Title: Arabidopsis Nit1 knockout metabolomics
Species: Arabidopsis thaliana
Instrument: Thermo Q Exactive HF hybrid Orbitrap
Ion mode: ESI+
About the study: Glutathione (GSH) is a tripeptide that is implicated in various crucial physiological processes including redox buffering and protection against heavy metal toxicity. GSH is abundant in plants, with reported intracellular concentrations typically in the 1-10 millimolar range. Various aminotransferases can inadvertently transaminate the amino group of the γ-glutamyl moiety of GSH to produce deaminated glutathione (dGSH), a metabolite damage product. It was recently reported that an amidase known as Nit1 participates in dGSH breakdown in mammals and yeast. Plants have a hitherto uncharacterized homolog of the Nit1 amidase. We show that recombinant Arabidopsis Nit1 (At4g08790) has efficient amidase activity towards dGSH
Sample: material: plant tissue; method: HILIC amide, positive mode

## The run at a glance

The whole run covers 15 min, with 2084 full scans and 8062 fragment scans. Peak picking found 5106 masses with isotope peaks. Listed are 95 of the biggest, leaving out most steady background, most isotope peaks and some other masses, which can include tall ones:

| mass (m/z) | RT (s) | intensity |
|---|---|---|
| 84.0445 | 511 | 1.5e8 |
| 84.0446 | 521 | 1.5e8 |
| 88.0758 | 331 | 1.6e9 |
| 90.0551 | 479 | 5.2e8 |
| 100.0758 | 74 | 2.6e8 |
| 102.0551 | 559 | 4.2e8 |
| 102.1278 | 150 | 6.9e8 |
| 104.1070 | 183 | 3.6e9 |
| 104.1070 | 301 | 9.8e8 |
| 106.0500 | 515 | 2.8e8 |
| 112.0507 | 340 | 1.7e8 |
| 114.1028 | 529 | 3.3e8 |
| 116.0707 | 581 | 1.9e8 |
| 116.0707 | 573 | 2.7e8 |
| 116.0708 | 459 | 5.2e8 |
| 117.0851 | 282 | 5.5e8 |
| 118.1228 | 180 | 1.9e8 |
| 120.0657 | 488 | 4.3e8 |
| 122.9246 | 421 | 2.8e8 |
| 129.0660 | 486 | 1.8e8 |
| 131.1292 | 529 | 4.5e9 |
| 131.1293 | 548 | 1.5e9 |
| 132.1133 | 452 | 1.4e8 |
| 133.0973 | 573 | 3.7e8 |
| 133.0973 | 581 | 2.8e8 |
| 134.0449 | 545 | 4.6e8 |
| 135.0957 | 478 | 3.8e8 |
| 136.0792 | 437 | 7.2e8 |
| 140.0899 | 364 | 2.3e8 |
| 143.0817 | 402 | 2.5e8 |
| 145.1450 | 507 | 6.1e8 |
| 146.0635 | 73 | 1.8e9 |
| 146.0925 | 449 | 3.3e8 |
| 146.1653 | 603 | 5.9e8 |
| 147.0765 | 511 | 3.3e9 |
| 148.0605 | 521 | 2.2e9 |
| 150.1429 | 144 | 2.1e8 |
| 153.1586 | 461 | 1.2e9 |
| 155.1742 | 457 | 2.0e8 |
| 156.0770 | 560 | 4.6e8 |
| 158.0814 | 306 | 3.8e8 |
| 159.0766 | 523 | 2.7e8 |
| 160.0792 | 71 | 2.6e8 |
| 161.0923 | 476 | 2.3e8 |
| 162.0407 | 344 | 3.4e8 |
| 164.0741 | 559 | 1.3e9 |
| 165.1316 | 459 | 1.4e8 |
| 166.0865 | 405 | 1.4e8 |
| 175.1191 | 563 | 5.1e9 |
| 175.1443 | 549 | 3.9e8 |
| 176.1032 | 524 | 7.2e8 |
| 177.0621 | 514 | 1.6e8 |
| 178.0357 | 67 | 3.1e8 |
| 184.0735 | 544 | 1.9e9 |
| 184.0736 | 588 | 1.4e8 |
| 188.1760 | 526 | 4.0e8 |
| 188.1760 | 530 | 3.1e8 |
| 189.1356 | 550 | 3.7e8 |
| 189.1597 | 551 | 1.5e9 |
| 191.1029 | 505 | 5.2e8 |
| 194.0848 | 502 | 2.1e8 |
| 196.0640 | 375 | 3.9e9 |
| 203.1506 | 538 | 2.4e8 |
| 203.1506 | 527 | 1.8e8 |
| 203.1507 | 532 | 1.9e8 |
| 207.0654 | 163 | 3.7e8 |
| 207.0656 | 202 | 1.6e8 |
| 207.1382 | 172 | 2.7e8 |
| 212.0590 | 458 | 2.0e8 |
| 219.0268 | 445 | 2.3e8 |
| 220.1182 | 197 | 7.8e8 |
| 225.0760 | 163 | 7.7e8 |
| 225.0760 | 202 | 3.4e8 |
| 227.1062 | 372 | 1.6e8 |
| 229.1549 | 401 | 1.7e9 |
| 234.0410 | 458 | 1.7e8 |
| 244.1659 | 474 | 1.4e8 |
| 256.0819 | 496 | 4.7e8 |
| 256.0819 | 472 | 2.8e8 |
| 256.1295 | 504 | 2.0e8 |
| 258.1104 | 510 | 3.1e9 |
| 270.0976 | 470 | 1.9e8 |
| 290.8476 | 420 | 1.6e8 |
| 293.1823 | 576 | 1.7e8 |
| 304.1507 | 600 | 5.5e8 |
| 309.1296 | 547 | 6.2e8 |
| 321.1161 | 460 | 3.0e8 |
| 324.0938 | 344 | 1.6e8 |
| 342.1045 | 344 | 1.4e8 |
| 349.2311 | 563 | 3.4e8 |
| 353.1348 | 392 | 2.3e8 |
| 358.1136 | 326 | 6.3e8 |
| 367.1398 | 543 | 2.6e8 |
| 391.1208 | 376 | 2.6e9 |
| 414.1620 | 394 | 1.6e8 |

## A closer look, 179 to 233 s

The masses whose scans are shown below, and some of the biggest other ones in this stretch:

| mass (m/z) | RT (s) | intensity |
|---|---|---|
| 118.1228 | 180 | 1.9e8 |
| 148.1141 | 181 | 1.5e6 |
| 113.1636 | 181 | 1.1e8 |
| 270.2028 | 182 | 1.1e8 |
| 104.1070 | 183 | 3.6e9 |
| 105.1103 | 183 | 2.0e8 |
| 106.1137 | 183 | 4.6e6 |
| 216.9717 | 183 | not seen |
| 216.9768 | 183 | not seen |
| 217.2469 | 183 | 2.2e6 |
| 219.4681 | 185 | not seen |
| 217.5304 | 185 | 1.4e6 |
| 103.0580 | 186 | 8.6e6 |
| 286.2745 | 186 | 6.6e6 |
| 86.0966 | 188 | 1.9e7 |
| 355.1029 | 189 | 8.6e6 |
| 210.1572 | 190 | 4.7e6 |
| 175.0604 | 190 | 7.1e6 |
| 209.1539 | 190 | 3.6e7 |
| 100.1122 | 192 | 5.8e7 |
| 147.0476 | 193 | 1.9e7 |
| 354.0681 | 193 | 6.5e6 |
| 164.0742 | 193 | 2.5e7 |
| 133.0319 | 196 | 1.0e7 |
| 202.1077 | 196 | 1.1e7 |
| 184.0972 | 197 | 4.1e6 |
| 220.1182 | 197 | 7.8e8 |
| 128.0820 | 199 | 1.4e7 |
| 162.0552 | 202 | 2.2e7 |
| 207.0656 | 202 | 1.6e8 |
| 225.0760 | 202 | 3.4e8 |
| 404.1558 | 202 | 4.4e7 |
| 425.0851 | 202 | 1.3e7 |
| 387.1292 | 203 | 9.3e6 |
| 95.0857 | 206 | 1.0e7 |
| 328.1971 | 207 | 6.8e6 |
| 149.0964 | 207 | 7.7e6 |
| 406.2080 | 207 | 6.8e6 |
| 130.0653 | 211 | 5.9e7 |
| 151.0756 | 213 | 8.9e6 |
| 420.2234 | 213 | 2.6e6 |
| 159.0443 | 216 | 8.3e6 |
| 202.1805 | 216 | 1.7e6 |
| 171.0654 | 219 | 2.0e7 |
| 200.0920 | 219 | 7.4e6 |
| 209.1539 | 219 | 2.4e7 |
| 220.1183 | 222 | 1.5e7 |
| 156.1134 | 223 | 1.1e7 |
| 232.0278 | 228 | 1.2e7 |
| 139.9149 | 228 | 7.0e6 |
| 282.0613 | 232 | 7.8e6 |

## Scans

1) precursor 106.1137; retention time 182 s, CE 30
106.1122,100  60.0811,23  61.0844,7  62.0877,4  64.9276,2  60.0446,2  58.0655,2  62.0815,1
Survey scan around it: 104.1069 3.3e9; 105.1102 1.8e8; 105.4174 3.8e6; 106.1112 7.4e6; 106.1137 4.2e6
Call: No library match. No confident formula.

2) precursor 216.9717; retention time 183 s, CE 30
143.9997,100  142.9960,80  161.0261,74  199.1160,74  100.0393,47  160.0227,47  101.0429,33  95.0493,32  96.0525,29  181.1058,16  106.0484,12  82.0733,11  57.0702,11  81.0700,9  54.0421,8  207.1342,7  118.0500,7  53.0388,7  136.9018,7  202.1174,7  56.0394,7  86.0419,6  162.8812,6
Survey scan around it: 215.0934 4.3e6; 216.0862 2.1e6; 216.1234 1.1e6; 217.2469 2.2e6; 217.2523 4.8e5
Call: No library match. No confident formula.

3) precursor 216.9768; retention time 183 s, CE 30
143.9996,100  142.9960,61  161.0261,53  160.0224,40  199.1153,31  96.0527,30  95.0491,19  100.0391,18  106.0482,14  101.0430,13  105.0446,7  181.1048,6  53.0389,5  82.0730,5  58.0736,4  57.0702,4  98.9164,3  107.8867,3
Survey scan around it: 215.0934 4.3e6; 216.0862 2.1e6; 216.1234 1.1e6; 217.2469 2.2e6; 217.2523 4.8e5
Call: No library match. No confident formula.

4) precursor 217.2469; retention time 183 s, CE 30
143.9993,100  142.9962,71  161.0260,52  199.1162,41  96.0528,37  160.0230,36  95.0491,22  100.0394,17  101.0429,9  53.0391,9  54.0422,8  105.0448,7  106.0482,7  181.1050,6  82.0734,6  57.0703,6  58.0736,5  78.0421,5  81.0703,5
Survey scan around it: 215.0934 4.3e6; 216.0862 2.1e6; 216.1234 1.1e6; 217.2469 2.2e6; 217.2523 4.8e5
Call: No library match. No confident formula.

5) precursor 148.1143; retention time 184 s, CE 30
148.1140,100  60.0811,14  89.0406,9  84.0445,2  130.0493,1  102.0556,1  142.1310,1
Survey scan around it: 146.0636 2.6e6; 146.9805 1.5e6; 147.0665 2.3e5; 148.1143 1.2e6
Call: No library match. No confident formula. Losses from the precursor: C3H9N to 89.0406. Small ions: 60.0811 C3H10N+.

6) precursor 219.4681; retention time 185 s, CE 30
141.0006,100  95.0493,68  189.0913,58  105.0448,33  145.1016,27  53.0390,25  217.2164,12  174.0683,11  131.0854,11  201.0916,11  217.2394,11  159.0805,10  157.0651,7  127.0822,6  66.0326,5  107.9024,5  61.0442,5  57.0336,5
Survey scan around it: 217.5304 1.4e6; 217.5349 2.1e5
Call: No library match. No confident formula.

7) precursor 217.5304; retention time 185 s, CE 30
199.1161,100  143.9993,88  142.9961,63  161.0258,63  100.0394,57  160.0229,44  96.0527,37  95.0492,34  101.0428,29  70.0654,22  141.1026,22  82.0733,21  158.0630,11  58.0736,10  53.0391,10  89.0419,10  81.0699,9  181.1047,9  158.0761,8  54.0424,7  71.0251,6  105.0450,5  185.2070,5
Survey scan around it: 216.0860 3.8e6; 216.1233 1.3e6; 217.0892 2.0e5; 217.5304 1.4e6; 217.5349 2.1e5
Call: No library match. No confident formula.

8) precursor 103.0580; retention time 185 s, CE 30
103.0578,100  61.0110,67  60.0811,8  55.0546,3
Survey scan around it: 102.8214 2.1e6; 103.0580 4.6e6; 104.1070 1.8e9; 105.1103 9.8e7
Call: Tentative composition C5H11S+. Estimated probability 0.66.
Fragment ions: 55.0546: C4H7+ (loss of CH4S); 61.0110: C2H5S+ (loss of C3H6); 103.0578: C5H11S+ precursor

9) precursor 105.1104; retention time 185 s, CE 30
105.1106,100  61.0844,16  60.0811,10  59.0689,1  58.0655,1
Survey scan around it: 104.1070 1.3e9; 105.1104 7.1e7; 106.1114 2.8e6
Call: Composition C5H14NO+; not identified further. What was isolated is the M+1 isotope of that ion.

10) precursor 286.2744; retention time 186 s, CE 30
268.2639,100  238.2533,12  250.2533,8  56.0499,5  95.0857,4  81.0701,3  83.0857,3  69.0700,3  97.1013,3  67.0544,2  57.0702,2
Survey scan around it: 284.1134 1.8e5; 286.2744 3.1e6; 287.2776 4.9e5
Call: Likely formula C17H35NO2 ([M+H]+, ion C17H36NO2+). Estimated probability 1.00. Class: Organooxygen compounds.
Fragment ions: 56.0499: C3H6N+; 238.2533: C16H32N+ (loss of CH4O2); 250.2533: C17H32N+ (loss of 2 H2O); 268.2639: C17H34NO+ (loss of H2O)

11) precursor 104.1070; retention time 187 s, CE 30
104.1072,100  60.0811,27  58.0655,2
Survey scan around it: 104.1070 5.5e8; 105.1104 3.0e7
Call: Best structure, with high confidence: Choline, C[N+](C)(C)CCO (C5H14NO, [M]+). Estimated probability 0.93. Class: Organonitrogen compounds.
Structure candidates for C5H14NO [M]+, most likely first: Choline, C[N+](C)(C)CCO, p=93%; other, p=7%
Fragment ions: 58.0655: C3H8N+ dimethyliminium; 60.0811: C3H10N+ protonated trimethylamine; 104.1072: C5H14NO+ precursor

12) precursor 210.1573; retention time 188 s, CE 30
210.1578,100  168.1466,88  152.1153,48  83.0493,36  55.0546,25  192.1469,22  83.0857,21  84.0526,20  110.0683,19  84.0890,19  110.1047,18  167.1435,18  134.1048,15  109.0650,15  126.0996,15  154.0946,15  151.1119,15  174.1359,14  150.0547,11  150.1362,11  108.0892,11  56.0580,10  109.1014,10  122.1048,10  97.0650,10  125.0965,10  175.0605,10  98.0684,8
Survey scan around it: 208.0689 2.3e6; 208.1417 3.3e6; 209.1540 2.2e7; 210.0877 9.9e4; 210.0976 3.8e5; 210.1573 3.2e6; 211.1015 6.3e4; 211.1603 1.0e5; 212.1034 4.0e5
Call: Composition C13H21O2+; not identified further. What was isolated is the M+1 isotope of that ion.

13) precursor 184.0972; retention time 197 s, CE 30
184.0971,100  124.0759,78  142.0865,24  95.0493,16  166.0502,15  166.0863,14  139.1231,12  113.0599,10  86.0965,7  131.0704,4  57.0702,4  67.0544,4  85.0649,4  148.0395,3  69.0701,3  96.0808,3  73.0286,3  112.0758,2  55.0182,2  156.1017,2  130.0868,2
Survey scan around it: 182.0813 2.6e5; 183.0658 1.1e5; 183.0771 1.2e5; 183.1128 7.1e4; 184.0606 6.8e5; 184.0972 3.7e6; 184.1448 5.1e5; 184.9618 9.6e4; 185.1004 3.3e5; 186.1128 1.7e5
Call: Composition C9H14NO3+; not identified further. Estimated probability 1.00.
Fragment ions: 57.0702: C4H9+; 67.0544: C5H7+; 85.0649: C5H9O+ (loss of C4H5NO2); 86.0965: C5H12N+ (loss of C4H2O3); 95.0493: C6H7O+ (loss of C3H7NO2); 113.0599: C6H9O2+ (loss of C3H5NO); 124.0759: C7H10NO+ (loss of C2H4O2); 131.0704: C6H11O3+ (loss of C3H3N); 142.0865: C7H12NO2+ (loss of C2H2O); 166.0863: C9H12NO2+ (loss of H2O); 184.0971: C9H14NO3+ precursor

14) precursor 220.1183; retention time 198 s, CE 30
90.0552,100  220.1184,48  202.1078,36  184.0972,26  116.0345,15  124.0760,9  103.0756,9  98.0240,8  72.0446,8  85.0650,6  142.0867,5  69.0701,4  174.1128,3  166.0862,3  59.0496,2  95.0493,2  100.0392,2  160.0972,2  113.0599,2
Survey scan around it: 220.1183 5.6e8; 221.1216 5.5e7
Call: [M+H]+, C9H17NO5, CC(C)(CO)C(O)C(=O)NCCC(=O)O, pantothenic acid [level 2]. Belongs to Organic oxygen compounds > Organooxygen compounds.
Fragment ions: 59.0496: C3H7O+; 69.0701: C5H9+; 72.0446: C3H6NO+; 85.0650: C5H9O+; 90.0552: C3H8NO2+; 95.0493: C6H7O+; 98.0240: C4H4NO2+; 100.0392: C4H6NO2+; 103.0756: C5H11O2+; 113.0599: C6H9O2+; 116.0345: C4H6NO3+; 124.0760: C7H10NO+; 142.0867: C7H12NO2+ (loss of C2H6O3); 160.0972: C7H14NO3+ (loss of C2H4O2); 166.0862: C9H12NO2+ (loss of 3 H2O); 174.1128: C8H16NO3+ (loss of CH2O2); 184.0972: C9H14NO3+ (loss of 2 H2O); 202.1078: C9H16NO4+ (loss of H2O); 220.1184: C9H18NO5+ precursor

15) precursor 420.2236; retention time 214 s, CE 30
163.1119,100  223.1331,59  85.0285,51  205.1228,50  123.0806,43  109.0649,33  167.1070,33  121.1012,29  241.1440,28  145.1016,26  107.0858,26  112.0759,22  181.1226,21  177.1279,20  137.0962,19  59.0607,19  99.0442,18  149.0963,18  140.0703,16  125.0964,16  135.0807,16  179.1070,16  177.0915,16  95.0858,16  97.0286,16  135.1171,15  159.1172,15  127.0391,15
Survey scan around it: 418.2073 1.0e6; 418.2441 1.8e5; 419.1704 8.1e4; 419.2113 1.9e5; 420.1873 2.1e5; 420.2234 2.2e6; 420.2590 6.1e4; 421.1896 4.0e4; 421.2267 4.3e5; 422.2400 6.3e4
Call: Composition C19H34NO9+; not identified further. Estimated probability 1.00.
Fragment ions: 85.0285: C4H5O2+; 95.0858: C7H11+; 97.0286: C5H5O2+; 99.0442: C5H7O2+; 107.0858: C8H11+; 109.0649: C7H9O+; 121.1012: C9H13+; 123.0806: C8H11O+; 125.0964: C8H13O+; 127.0391: C6H7O3+; 135.0807: C9H11O+; 135.1171: C10H15+; 137.0962: C9H13O+; 145.1016: C11H13+; 149.0963: C10H13O+; 159.1172: C12H15+; 163.1119: C11H15O+; 167.1070: C10H15O2+; 177.0915: C11H13O2+; 177.1279: C12H17O+; 179.1070: C11H15O2+; 181.1226: C11H17O2+; 205.1228: C13H17O2+; 223.1331: C13H19O3+; 241.1440: C13H21O4+

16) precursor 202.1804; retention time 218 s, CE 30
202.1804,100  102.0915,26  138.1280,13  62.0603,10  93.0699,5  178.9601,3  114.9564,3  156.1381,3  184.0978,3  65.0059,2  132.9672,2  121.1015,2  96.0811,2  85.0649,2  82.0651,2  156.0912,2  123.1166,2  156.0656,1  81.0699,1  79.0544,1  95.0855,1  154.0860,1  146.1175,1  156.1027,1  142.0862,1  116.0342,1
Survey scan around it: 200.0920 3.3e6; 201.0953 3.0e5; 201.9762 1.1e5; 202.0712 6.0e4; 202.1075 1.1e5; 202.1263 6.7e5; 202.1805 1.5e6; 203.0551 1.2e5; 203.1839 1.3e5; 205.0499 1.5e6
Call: Tentatively 4-Hydroxy-1-(2-hydroxyethyl)-2,2,6,6-tetramethylpiperidine, CC1(C)CC(O)CC(C)(C)N1CCO (C11H23NO2, [M+H]+). Estimated probability 0.52.
Structure candidates for C11H23NO2 [M+H]+, most likely first: 4-Hydroxy-1-(2-hydroxyethyl)-2,2,6,6-tetramethylpiperidine, CC1(C)CC(O)CC(C)(C)N1CCO, p=52%; 1-ethoxy-2,2,6,6-tetramethylpiperidin-4-ol, CCON1C(C)(C)CC(O)CC1(C)C, p=18%; other, p=30%
Fragment ions: 62.0603: C2H8NO+; 79.0544: C6H7+; 81.0699: C6H9+; 82.0651: C5H8N+; 85.0649: C5H9O+; 93.0699: C7H9+; 95.0855: C7H11+; 96.0811: C6H10N+; 102.0915: C5H12NO+; 121.1015: C9H13+; 123.1166: C9H15+; 138.1280: C9H16N+; 146.1175: C7H16NO2+ (loss of C4H8); 156.1381: C9H18NO+ (loss of C2H6O); 202.1804: C11H24NO2+ precursor

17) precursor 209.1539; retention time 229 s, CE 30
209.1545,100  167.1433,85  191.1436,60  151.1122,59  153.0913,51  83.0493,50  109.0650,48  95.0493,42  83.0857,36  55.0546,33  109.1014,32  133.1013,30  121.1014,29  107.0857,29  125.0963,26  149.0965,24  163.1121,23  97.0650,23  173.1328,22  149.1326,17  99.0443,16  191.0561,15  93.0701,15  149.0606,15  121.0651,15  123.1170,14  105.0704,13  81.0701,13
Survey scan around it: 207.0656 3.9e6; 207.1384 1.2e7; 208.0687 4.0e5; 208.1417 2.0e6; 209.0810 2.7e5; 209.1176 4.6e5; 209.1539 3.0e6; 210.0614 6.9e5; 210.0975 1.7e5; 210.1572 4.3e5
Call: Likely formula C13H20O2 ([M+H]+, ion C13H21O2+). Estimated probability 0.85.
Fragment ions: 55.0546: C4H7+; 81.0701: C6H9+; 83.0493: C5H7O+; 83.0857: C6H11+; 93.0701: C7H9+; 95.0493: C6H7O+; 97.0650: C6H9O+; 99.0443: C5H7O2+; 105.0704: C8H9+; 107.0857: C8H11+; 109.0650: C7H9O+; 109.1014: C8H13+; 121.0651: C8H9O+ (loss of C5H12O); 121.1014: C9H13+ (loss of C4H8O2); 123.1170: C9H15+ (loss of C4H6O2); 125.0963: C8H13O+ (loss of C5H8O); 133.1013: C10H13+ (loss of C3H8O2); 149.0965: C10H13O+ (loss of C3H8O); 149.1326: C11H17+ (loss of C2H4O2); 151.1122: C10H15O+ (loss of C3H6O); 153.0913: C9H13O2+ (loss of C4H8); 163.1121: C11H15O+ (loss of C2H6O); 167.1433: C11H19O+ (loss of C2H2O); 173.1328: C13H17+ (loss of 2 H2O); 191.1436: C13H19O+ (loss of H2O); 209.1545: C13H21O2+ precursor

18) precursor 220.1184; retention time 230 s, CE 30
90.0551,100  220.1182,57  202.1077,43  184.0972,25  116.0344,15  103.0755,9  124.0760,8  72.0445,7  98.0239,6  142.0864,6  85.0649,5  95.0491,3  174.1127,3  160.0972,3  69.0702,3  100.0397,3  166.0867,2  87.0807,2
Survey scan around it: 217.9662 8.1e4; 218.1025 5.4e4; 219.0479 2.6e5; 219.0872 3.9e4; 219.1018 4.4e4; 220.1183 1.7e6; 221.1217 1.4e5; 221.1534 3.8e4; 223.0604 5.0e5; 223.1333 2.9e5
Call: [M+H]+, C9H17NO5, CC(C)(CO)C(O)C(=O)NCCC(=O)O, pantothenic acid [level 2]. Belongs to Organic oxygen compounds / Organooxygen compounds.
Fragment ions: 69.0702: C5H9+; 72.0445: C3H6NO+; 85.0649: C5H9O+; 87.0807: C5H11O+; 90.0551: C3H8NO2+; 95.0491: C6H7O+; 98.0239: C4H4NO2+; 100.0397: C4H6NO2+; 103.0755: C5H11O2+; 116.0344: C4H6NO3+; 124.0760: C7H10NO+; 142.0864: C7H12NO2+ (loss of C2H6O3); 160.0972: C7H14NO3+ (loss of C2H4O2); 166.0867: C9H12NO2+ (loss of 3 H2O); 174.1127: C8H16NO3+ (loss of CH2O2); 184.0972: C9H14NO3+ (loss of 2 H2O); 202.1077: C9H16NO4+ (loss of H2O); 220.1182: C9H18NO5+ precursor

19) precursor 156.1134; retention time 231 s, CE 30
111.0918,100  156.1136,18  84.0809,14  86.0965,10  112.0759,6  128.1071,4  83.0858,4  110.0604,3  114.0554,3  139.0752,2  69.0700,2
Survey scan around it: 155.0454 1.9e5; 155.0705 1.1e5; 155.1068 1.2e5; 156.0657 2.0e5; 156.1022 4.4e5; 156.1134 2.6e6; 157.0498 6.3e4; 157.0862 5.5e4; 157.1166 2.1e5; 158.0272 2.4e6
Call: Composition C7H14N3O+; not identified further. Estimated probability 0.98. Class: Carboxylic acids and derivatives.
Fragment ions: 83.0858: C6H11+ (loss of CH3N3O); 84.0809: C5H10N+ (loss of C2H4N2O); 86.0965: C5H12N+ (loss of C2H2N2O); 111.0918: C6H11N2+ (loss of CH3NO); 112.0759: C6H10NO+ (loss of CH4N2); 156.1136: C7H14N3O+ precursor

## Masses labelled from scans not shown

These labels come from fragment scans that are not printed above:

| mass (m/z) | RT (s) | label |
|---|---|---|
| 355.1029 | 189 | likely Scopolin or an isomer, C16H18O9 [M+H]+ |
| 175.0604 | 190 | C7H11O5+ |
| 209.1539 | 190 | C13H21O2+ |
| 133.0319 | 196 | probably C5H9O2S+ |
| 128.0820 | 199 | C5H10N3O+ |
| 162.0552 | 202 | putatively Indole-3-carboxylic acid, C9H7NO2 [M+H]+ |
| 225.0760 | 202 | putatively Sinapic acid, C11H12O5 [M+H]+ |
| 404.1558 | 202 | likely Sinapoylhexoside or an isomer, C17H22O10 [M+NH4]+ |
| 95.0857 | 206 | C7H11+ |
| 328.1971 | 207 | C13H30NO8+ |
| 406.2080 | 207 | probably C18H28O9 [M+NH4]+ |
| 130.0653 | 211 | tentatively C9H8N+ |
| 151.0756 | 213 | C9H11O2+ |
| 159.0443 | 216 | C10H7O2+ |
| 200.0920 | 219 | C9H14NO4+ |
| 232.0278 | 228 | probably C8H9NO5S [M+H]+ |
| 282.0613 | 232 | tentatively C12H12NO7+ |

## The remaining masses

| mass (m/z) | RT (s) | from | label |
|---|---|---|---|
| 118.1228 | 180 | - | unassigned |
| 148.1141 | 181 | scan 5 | unassigned |
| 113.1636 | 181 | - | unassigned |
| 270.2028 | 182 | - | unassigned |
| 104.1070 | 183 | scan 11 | Choline, C5H14NO [M]+ |
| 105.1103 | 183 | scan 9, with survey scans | probably an isotope peak of 104.1070 |
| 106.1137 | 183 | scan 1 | unassigned |
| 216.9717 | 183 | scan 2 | unassigned |
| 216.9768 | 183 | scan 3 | unassigned |
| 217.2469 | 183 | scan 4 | unassigned |
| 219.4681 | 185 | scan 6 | unassigned |
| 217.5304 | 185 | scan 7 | unassigned |
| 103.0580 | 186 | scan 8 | tentatively C5H11S+ |
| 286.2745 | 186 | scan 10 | probably C17H35NO2 [M+H]+ |
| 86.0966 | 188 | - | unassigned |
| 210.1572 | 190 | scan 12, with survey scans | probably an isotope peak of 209.1539 |
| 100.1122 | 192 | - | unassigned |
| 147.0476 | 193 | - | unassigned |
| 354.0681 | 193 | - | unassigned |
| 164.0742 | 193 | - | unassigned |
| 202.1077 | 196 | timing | probably [M+H-H2O]+ of the molecule that gives 220.1182 (putatively pantothenic acid) |
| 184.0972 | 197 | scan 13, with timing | probably [M+H-2H2O]+ of the molecule that gives 220.1182 (putatively pantothenic acid) |
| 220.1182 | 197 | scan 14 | putatively pantothenic acid, C9H17NO5 [M+H]+ |
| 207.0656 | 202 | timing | probably [M+H-H2O]+ of the molecule that gives 225.0760 (putatively Sinapic acid) |
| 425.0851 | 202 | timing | probably [M+K]+ of the molecule that gives 404.1558 (likely Sinapoylhexoside or an isomer) |
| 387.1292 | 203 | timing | probably [M+H]+ of the molecule that gives 404.1558 (likely Sinapoylhexoside or an isomer) |
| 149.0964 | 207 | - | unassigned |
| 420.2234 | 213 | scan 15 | C19H34NO9+ |
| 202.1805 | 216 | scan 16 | tentatively 4-Hydroxy-1-(2-hydroxyethyl)-2,2,6,6-tetramethylpiperidine, C11H23NO2 [M+H]+, usually a lab contaminant |
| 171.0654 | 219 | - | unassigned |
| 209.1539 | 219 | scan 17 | probably C13H20O2 [M+H]+ |
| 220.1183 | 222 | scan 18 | putatively pantothenic acid, C9H17NO5 [M+H]+ |
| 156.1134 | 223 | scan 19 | C7H14N3O+ |
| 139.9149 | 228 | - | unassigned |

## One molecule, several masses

- At 197 s, 3 masses probably come from one molecule, putatively pantothenic acid (C9H17NO5): 220.1182 [M+H]+, 202.1077 [M+H-H2O]+ and 184.0972 [M+H-2H2O]+.
- At 202 s, 2 masses probably come from one molecule, putatively Sinapic acid (C11H12O5): 225.0760 [M+H]+ and 207.0656 [M+H-H2O]+.
- At 202 s, 3 masses probably come from one molecule, likely Sinapoylhexoside or an isomer (C17H22O10): 404.1558 [M+NH4]+, 387.1292 [M+H]+ and 425.0851 [M+K]+.